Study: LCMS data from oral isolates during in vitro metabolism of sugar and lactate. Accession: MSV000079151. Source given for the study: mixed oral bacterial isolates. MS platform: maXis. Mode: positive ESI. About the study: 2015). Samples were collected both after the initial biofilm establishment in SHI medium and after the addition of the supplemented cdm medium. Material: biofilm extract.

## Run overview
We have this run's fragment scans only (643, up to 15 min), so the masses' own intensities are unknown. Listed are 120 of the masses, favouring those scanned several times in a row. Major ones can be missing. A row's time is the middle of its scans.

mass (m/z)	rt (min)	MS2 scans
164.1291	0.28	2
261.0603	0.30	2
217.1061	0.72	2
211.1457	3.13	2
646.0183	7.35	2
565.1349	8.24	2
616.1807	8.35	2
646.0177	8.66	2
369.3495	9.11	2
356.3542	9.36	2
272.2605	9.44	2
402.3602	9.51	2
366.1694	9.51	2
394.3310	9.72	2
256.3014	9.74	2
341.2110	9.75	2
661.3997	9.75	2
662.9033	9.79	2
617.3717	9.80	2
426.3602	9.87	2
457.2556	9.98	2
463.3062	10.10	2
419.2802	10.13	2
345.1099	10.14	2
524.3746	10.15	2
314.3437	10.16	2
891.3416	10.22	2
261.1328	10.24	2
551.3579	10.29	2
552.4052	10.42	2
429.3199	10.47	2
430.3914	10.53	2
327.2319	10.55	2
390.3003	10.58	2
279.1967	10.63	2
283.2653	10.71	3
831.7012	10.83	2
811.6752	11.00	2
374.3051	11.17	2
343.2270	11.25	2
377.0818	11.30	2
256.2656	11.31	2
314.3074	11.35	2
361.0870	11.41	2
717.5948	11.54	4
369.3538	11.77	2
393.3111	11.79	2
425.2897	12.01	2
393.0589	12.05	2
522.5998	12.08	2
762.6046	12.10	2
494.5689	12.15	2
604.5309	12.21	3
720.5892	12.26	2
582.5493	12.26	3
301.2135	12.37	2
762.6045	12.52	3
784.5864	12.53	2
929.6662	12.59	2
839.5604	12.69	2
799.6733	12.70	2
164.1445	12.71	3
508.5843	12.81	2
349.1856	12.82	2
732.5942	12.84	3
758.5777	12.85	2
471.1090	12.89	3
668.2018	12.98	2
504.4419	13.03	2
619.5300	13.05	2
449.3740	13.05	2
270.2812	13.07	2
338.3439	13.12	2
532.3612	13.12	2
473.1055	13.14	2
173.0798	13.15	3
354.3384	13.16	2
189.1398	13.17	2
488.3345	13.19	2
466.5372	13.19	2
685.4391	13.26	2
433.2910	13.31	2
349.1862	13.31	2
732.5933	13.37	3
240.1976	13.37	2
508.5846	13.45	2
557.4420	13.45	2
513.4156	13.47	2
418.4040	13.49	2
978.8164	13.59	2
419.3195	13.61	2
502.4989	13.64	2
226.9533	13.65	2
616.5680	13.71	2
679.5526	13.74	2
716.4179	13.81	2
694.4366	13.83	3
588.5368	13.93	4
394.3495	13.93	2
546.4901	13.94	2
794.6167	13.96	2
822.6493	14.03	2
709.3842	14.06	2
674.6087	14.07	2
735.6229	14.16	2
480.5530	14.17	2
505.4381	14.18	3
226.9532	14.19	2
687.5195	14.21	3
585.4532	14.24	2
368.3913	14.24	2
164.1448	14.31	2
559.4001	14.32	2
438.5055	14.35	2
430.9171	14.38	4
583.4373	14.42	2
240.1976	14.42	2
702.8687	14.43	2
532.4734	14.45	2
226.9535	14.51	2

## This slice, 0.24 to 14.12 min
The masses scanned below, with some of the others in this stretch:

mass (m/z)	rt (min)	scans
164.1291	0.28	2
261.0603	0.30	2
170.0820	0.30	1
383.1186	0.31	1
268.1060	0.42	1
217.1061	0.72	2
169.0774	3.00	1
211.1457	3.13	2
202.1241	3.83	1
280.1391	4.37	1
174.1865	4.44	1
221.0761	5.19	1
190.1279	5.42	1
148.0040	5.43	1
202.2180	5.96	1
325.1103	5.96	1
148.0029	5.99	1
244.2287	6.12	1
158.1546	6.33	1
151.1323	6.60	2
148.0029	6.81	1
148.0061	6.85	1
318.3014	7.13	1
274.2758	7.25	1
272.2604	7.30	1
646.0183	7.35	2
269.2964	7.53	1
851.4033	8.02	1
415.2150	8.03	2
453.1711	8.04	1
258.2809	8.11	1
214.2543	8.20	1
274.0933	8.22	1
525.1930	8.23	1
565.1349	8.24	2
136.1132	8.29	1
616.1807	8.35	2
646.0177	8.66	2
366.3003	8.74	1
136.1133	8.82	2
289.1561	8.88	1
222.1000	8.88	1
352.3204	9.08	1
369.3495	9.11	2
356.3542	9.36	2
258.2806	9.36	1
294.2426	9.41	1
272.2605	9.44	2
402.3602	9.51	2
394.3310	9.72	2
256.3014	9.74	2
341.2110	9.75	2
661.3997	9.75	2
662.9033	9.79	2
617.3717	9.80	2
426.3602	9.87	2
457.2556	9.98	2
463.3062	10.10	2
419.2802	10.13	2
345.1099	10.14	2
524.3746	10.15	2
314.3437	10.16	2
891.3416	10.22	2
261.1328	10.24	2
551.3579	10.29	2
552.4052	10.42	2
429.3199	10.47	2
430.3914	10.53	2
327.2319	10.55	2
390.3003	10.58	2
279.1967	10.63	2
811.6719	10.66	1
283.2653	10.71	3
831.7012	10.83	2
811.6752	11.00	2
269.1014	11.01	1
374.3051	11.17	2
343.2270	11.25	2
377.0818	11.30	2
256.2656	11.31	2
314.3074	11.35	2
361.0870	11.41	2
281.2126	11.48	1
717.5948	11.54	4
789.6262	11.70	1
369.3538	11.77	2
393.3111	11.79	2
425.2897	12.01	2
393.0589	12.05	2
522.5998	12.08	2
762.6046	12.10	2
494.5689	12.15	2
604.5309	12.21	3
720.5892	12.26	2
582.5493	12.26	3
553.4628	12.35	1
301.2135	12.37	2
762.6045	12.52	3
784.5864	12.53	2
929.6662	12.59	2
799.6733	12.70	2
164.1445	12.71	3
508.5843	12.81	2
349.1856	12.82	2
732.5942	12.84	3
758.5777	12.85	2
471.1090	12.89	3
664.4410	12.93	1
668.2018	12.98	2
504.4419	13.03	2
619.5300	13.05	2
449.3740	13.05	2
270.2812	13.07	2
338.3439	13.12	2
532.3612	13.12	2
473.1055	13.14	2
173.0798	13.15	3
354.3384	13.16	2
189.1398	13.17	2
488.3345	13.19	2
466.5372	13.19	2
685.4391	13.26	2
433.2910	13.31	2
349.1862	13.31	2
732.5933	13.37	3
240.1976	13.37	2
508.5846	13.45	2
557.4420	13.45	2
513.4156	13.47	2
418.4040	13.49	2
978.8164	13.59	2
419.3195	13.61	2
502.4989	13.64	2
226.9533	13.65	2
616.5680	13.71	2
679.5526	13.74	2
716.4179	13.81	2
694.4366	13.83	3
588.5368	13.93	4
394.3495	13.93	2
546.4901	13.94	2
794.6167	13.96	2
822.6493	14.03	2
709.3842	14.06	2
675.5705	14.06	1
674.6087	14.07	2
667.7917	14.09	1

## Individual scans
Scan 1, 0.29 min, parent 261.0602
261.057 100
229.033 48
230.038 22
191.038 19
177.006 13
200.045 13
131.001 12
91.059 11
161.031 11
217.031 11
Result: Neutral losses: CH4O to 229.033.

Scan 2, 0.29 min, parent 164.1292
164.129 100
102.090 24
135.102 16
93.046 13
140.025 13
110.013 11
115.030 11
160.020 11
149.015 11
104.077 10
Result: Ion formula probably C7H18NO3+.

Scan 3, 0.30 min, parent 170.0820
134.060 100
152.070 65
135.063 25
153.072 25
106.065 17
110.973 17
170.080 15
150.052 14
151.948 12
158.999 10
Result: Tentatively pyridoxine, Cc1ncc(CO)c(CO)c1O (C8H11NO3, [M+H]+).
Peak formulas, by exact mass: m/z 106.065 C7H8N+ (CH2O2 + H2O lost); m/z 134.060 C8H8NO+ (2 H2O lost); m/z 152.070 C8H10NO2+ (H2O lost); m/z 170.080 precursor
Chance of each structure for C8H11NO3 [M+H]+: pyridoxine, Cc1ncc(CO)c(CO)c1O (56%); MR93B, CC(O)C(=Cc1cocn1)CO (6%); not listed (38%)

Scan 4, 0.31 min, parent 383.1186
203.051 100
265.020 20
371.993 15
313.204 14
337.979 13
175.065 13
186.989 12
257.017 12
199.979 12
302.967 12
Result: Ion formula probably C12H24NaO12+. A better scan would help confirm this. Some main peaks are unassigned, so the spectrum may be mixed.

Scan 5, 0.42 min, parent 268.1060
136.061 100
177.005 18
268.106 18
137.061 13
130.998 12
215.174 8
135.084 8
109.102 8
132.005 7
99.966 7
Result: Tentatively Adenosine, Nc1ncnc2c1ncn2C1OC(CO)C(O)C1O or a related isomer (C10H13N5O4, [M+H]+).
Peak formulas, by exact mass: m/z 136.061 C5H6N5+; m/z 268.106 precursor
Chance of each structure for C10H13N5O4 [M+H]+: Adenosine, Nc1ncnc2c1ncn2C1OC(CO)C(O)C1O (17%); not listed (83%)

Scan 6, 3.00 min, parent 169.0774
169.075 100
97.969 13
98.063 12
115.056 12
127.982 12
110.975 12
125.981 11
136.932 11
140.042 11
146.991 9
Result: Ion formula probably C11H9N2+. A better scan would help confirm this.

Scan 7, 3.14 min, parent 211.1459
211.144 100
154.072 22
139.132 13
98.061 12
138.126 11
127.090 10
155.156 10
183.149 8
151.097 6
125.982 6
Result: Tentatively Cyclo(proline-leucine), CC(C)CC1NC(=O)C2CCCN2C1=O or a related isomer (C11H18N2O2, [M+H]+).

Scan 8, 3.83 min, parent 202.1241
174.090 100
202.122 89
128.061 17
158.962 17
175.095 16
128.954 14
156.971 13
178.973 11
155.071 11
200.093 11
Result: Ion formula probably C13H16NO+.
Peak formulas, by exact mass: m/z 174.090 C11H12NO+ (C2H4 lost); m/z 202.122 precursor

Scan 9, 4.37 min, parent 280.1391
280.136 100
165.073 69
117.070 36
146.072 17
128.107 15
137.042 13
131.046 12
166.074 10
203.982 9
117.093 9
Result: Likely 2-Methyl-4'-(methylthio)-2-morpholinopropiophenone, CSc1ccc(C(=O)C(C)(C)N2CCOCC2)cc1 (C15H21NO2S, [M+H]+).
Peak formulas, by exact mass: m/z 117.070 C9H9+; m/z 128.107 C7H14NO+; m/z 137.042 C8H9S+; m/z 165.073 C10H13S+; m/z 280.136 precursor
Chance of each structure for C15H21NO2S [M+H]+: 2-Methyl-4'-(methylthio)-2-morpholinopropiophenone, CSc1ccc(C(=O)C(C)(C)N2CCOCC2)cc1 (85%); not listed (15%)

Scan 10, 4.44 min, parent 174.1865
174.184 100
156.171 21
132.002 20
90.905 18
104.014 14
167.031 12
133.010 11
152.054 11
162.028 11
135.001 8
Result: Ion formula probably C10H24NO+. A better scan would help confirm this.

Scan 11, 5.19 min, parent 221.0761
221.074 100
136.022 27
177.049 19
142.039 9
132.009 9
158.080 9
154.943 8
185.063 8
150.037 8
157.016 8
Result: The ion is C11H13N2OS+. A better scan would help confirm this.

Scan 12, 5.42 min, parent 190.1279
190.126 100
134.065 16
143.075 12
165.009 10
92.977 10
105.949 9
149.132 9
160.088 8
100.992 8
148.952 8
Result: Ion formula probably C9H20NOS+. A better scan would help confirm this.

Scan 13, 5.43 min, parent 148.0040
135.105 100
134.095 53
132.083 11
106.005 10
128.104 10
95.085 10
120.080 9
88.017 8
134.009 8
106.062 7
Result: Ion formula probably C2H7NNaO3S+. Some main peaks are unassigned, so the spectrum may be mixed.

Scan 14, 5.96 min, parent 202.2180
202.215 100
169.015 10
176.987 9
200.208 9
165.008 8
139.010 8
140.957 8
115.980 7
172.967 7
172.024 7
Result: Ion formula probably C12H28NO+. A better scan would help confirm this.

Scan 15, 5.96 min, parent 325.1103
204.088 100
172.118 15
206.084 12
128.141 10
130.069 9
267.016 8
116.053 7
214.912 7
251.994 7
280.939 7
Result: Ion C12H25N2O2S3+, likely [M+H]+ of C12H24N2O2S3; structure open. A better scan would help confirm this.
Peak formulas, by exact mass: m/z 116.053 C5H10NS+; m/z 130.069 C6H12NS+; m/z 204.088 C9H18NS2+
Chance of each structure for C12H24N2O2S3 [M+H]+: CCCCN(CCCC)C(=S)SSCC(N)C(=O)O (in silico) (17%); not listed (83%)

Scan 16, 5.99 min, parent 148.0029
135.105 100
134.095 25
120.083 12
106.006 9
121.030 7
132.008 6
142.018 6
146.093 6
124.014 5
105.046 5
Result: Ion formula probably C2H7NNaO3S+. Some main peaks are unassigned, so the spectrum may be mixed.

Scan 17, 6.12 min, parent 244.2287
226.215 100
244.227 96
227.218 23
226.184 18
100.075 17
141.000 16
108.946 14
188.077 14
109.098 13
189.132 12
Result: Ion C14H30NO2+, likely [M+H]+ of C14H29NO2; structure open.
Peak formulas, by exact mass: m/z 100.075 C5H10NO+; m/z 226.215 C14H28NO+ (H2O lost); m/z 244.227 precursor

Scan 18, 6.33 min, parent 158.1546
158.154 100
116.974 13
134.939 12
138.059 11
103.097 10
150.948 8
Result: Ion formula probably C9H20NO+. A better scan would help confirm this.

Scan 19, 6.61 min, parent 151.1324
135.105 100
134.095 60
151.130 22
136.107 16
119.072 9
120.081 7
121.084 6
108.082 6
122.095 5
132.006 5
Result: Low-mass fragments fit 121.084 C5H13O3+.

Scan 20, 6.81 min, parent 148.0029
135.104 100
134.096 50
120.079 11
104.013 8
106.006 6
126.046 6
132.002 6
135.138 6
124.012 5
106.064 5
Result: Ion formula probably C2H7NNaO3S+. Some main peaks are unassigned, so the spectrum may be mixed.

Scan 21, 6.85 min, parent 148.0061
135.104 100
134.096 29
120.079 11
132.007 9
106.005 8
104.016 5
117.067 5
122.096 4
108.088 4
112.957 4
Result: Ion formula probably C2H7NNaO3S+. Some main peaks are unassigned, so the spectrum may be mixed.

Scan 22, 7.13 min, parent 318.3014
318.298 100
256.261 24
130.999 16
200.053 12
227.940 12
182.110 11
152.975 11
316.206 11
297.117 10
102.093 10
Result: Ion formula probably C18H40NO3+.

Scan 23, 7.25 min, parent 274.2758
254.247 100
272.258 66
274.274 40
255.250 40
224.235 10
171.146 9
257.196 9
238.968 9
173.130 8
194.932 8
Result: Ion formula probably C16H36NO2+.

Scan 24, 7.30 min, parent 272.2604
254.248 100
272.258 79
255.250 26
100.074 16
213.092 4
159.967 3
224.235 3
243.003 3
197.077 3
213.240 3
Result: Ion C16H34NO2+, likely [M+H]+ of C16H33NO2; structure open. A better scan would help confirm this.
Peak formulas, by exact mass: m/z 100.074 C5H10NO+; m/z 254.248 C16H32NO+ (H2O lost); m/z 272.258 precursor

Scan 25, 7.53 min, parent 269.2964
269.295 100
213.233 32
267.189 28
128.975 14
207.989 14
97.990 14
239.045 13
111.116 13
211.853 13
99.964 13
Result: Neutral losses: C4H8 to 213.233. Low-mass fragments fit 111.116 C8H15+.

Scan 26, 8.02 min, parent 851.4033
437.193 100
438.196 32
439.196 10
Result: Ion formula probably C48H60NaO12+.

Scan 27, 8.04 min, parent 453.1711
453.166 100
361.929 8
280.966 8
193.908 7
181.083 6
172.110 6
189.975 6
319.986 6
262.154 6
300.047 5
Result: Ion formula probably C24H30KO6+. This ion alone may not settle the call.

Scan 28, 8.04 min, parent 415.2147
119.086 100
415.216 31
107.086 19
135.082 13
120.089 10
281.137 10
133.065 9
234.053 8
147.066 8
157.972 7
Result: Ion C24H31O6+, likely [M+H]+ of C24H30O6; structure open.
Peak formulas, by exact mass: m/z 107.086 C8H11+; m/z 119.086 C9H11+; m/z 133.065 C9H9O+; m/z 135.082 C9H11O+; m/z 147.066 C6H11O4+; m/z 281.137 C15H21O5+

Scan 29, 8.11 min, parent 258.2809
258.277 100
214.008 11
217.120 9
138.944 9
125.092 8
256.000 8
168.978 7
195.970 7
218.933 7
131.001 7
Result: Ion formula probably C16H36NO+. A better scan would help confirm this.

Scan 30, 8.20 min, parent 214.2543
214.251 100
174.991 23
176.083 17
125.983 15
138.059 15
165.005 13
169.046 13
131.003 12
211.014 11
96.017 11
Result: Ion formula probably C14H32N+. Some main peaks are unassigned, so the spectrum may be mixed.

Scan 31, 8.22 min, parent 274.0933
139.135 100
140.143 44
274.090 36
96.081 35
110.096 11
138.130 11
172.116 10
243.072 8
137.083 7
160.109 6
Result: Ranked ion formulas (unconfirmed): C12H20NO2S2+ 0.19.

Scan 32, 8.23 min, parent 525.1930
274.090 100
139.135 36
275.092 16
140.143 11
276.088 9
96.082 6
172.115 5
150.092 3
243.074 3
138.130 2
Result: Low-mass fragments fit 140.143 C9H18N+, 96.082 C6H10N+.

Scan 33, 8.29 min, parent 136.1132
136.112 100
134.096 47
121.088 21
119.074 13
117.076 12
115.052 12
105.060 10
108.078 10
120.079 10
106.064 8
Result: Ion formula probably C9H14N+.

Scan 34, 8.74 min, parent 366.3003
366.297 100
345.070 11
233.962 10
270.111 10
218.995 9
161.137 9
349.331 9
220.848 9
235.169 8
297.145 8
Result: The ion is C20H41NNaO3+. This ion alone may not settle the call.

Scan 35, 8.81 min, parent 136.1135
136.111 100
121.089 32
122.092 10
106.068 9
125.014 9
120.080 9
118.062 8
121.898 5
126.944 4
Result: The ion is C9H14N+.

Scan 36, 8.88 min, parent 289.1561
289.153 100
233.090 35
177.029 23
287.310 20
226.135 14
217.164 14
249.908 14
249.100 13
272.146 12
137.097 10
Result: Ion formula probably C12H27NaO4P+. A better scan would help confirm this.

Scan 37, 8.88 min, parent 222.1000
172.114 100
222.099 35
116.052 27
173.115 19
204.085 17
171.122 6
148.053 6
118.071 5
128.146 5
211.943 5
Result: Ion formula probably C9H20NOS2+. A better scan would help confirm this.
Peak formulas, by exact mass: m/z 116.052 C5H10NS+; m/z 172.114 C9H18NS+ (H2OS lost); m/z 204.085 C9H18NS2+ (H2O lost); m/z 222.099 precursor
Chance of each structure for C9H19NOS2 [M+H]+: hydroxy N,N-dibutylcarbamodithioate, CCCCN(CCCC)C(=S)SO (34%); not listed (66%)

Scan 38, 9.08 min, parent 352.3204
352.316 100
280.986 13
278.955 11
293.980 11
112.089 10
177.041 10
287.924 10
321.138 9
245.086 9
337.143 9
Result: Ion formula probably C20H43NNaO2+. This ion alone may not settle the call.

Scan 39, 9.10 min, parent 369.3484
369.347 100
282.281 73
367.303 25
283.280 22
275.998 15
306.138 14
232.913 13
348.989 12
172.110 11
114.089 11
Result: Ion formula probably C22H45N2O2+. A better scan would help confirm this.

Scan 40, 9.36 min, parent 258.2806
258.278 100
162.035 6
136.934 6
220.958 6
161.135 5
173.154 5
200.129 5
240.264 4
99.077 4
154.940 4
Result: Ion formula probably C16H36NO+. A better scan would help confirm this.

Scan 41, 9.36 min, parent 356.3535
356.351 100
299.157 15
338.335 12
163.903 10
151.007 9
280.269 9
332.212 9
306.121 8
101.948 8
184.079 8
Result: Ion formula probably C22H46NO2+. A better scan would help confirm this.

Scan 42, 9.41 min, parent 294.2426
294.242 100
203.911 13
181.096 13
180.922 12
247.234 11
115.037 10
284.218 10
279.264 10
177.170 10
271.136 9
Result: The ion is C16H33NNaO2+. This ion alone may not settle the call.

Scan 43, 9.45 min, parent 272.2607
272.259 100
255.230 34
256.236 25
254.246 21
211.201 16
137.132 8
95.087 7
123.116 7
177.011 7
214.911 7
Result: Ion C16H34NO2+, likely [M+H]+ of C16H33NO2; structure open.
Peak formulas, by exact mass: m/z 123.116 C9H15+; m/z 137.132 C10H17+; m/z 254.246 C16H32NO+ (H2O lost); m/z 255.230 C16H31O2+ (NH3 lost); m/z 272.259 precursor

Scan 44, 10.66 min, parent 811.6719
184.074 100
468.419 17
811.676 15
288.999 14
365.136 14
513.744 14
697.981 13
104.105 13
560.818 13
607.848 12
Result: Ion C47H92N2O6P+, likely [M+H]+ of C47H91N2O6P; structure open.

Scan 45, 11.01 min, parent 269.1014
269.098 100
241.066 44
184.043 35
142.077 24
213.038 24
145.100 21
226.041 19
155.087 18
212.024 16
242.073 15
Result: Tentatively 2,4-Diethyl-thioxanthen-9-one, CCc1cc(CC)c2sc3ccccc3c(=O)c2c1 or a related isomer (C17H16OS, [M+H]+). Some main peaks are unassigned, so the spectrum may be mixed.

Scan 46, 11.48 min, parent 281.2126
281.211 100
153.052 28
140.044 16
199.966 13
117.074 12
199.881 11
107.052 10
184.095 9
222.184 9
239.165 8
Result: Neutral losses: C3H6 to 239.165.

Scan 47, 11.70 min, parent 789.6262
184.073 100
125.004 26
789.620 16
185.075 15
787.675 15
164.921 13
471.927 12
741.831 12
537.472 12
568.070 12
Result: Ion formula probably C44H87NO8P+. What was isolated is the M+1 isotope of that ion.

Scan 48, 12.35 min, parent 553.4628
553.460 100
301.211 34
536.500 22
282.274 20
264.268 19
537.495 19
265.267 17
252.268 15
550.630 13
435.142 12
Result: Unassigned.

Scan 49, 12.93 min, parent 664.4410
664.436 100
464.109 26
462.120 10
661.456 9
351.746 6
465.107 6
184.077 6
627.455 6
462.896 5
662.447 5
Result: Unassigned.

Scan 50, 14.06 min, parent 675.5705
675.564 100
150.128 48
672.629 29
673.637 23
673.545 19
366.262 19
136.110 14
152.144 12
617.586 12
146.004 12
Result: Low-mass fragments fit 152.144 C10H18N+.

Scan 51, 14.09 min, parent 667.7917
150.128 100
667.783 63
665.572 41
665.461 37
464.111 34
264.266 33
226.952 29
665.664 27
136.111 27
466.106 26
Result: Low-mass fragments fit 150.128 C10H16N+.

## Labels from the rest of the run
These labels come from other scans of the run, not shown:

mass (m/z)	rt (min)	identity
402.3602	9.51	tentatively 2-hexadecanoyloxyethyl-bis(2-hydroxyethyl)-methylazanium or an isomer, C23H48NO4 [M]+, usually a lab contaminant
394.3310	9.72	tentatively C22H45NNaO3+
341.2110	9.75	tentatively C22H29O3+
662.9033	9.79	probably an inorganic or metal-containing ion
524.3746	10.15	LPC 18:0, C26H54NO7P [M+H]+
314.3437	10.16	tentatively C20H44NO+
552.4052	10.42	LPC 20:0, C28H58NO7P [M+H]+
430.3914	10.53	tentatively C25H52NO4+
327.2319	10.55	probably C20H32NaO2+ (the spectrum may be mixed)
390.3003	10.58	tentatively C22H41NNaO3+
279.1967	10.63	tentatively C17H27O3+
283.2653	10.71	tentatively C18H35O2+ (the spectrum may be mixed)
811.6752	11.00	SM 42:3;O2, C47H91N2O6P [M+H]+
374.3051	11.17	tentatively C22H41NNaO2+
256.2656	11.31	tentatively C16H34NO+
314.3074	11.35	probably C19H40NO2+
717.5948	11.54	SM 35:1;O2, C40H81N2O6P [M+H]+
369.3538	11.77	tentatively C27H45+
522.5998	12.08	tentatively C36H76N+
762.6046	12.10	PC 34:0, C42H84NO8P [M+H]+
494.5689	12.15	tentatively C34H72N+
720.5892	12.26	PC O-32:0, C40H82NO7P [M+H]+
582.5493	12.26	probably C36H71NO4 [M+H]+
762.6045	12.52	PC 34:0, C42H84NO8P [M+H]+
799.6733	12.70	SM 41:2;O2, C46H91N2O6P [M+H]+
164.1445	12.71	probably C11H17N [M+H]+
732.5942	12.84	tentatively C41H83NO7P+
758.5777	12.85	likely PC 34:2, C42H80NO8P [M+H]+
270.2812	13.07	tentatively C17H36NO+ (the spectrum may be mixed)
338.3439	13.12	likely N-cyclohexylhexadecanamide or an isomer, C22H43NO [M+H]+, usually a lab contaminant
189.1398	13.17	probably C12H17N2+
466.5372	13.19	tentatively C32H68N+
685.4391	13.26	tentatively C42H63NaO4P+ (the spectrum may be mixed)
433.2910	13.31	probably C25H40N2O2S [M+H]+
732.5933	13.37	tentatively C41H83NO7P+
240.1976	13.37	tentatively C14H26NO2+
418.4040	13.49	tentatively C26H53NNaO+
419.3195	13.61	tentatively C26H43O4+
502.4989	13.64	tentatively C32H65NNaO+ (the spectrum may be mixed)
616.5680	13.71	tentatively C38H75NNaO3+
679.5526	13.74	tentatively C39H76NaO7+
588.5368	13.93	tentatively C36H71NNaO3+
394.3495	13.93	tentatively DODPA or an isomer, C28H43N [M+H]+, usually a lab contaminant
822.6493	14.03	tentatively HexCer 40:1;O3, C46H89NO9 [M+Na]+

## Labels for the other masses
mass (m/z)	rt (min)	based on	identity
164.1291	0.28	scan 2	tentatively C7H18NO3+
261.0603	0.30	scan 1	unassigned
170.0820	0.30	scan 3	tentatively pyridoxine, C8H11NO3 [M+H]+
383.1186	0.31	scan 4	tentatively C12H24NaO12+ (the spectrum may be mixed)
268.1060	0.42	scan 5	tentatively Adenosine or an isomer, C10H13N5O4 [M+H]+
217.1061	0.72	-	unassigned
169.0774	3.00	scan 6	tentatively C11H9N2+
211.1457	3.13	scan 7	tentatively Cyclo(proline-leucine) or an isomer, C11H18N2O2 [M+H]+
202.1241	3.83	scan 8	tentatively C13H16NO+
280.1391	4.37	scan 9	likely 2-Methyl-4'-(methylthio)-2-morpholinopropiophenone, C15H21NO2S [M+H]+, usually a lab contaminant
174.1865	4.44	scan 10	tentatively C10H24NO+
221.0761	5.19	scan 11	probably C11H13N2OS+
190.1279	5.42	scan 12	tentatively C9H20NOS+
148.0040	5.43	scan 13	tentatively C2H7NNaO3S+ (the spectrum may be mixed)
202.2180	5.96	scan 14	tentatively C12H28NO+
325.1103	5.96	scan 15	probably C12H24N2O2S3 [M+H]+
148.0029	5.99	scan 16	tentatively C2H7NNaO3S+ (the spectrum may be mixed)
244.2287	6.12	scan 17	probably C14H29NO2 [M+H]+
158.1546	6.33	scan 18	tentatively C9H20NO+
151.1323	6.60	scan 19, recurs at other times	unassigned (perhaps background, or a peak's tail)
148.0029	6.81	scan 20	tentatively C2H7NNaO3S+ (the spectrum may be mixed)
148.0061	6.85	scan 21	tentatively C2H7NNaO3S+ (the spectrum may be mixed)
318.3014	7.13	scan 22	tentatively C18H40NO3+
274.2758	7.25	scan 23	tentatively C16H36NO2+
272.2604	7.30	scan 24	probably C16H33NO2 [M+H]+
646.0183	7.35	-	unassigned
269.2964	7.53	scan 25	unassigned
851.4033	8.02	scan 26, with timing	probably [2M+Na]+ of the molecule that gives 415.2150 (C24H30O6)
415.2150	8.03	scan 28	probably C24H30O6 [M+H]+
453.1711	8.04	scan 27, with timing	probably [M+K]+ of the molecule that gives 415.2150 (C24H30O6)
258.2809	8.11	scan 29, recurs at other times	tentatively C16H36NO+ (perhaps background, or a peak's tail)
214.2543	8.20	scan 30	tentatively C14H32N+ (the spectrum may be mixed)
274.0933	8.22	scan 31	unassigned
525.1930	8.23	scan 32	unassigned
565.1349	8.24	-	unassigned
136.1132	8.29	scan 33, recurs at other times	tentatively C9H14N+ (perhaps background, or a peak's tail)
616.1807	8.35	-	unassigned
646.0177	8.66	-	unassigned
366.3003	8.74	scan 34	probably C20H41NNaO3+
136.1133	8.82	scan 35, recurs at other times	probably C9H14N+ (perhaps background, or a peak's tail)
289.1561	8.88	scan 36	tentatively C12H27NaO4P+
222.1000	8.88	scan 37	tentatively C9H20NOS2+
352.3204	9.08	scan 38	tentatively C20H43NNaO2+
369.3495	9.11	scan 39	tentatively C22H45N2O2+
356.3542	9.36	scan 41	tentatively C22H46NO2+
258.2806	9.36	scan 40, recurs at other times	tentatively C16H36NO+ (perhaps background, or a peak's tail)
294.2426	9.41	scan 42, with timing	probably [M+Na]+ of the molecule that gives 272.2605 (C16H33NO2)
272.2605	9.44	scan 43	probably C16H33NO2 [M+H]+
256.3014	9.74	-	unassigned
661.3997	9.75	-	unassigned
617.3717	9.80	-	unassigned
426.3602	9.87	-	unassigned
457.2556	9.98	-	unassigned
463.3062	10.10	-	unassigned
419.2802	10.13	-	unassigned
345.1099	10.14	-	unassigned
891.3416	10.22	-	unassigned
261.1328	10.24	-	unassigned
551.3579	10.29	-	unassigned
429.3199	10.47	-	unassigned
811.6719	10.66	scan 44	probably C47H91N2O6P [M+H]+
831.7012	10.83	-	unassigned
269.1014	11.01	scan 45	tentatively 2,4-Diethyl-thioxanthen-9-one or an isomer, C17H16OS [M+H]+ (the spectrum may be mixed), usually a lab contaminant
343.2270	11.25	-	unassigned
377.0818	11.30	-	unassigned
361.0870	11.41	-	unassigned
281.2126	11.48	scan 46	unassigned
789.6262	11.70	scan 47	perhaps an isotope peak of C44H87NO8P+
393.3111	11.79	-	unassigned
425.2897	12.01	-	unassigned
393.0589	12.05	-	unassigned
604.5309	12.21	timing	probably [M+Na]+ of the molecule that gives 582.5493 (C36H71NO4)
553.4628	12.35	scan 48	unassigned
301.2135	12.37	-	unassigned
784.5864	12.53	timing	probably [M+Na]+ of the molecule that gives 762.6045 (PC 34:0)
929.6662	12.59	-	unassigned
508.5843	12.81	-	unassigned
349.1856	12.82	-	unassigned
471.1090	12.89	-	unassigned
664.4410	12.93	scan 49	unassigned
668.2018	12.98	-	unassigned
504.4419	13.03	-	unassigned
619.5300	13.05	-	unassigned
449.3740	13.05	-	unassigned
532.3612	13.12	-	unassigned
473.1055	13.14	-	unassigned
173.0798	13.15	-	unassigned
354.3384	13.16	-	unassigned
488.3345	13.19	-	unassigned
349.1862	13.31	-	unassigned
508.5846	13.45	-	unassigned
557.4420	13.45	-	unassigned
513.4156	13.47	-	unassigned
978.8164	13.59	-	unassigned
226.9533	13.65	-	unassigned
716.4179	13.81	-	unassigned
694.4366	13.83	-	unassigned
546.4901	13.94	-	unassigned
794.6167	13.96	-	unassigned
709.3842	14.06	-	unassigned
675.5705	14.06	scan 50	unassigned
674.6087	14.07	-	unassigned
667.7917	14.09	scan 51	unassigned

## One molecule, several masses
- At 8.03 min, 3 masses probably come from one molecule, C24H30O6: 415.2150 [M+H]+, 453.1711 [M+K]+ and 851.4033 [2M+Na]+.
- At 9.44 min, 2 masses probably come from one molecule, C16H33NO2: 272.2605 [M+H]+ and 294.2426 [M+Na]+.
- At 12.26 min, 2 masses probably come from one molecule, C36H71NO4: 582.5493 [M+H]+ and 604.5309 [M+Na]+.
- At 12.52 min, 2 masses probably come from one molecule, PC 34:0 (C42H84NO8P): 762.6045 [M+H]+ and 784.5864 [M+Na]+.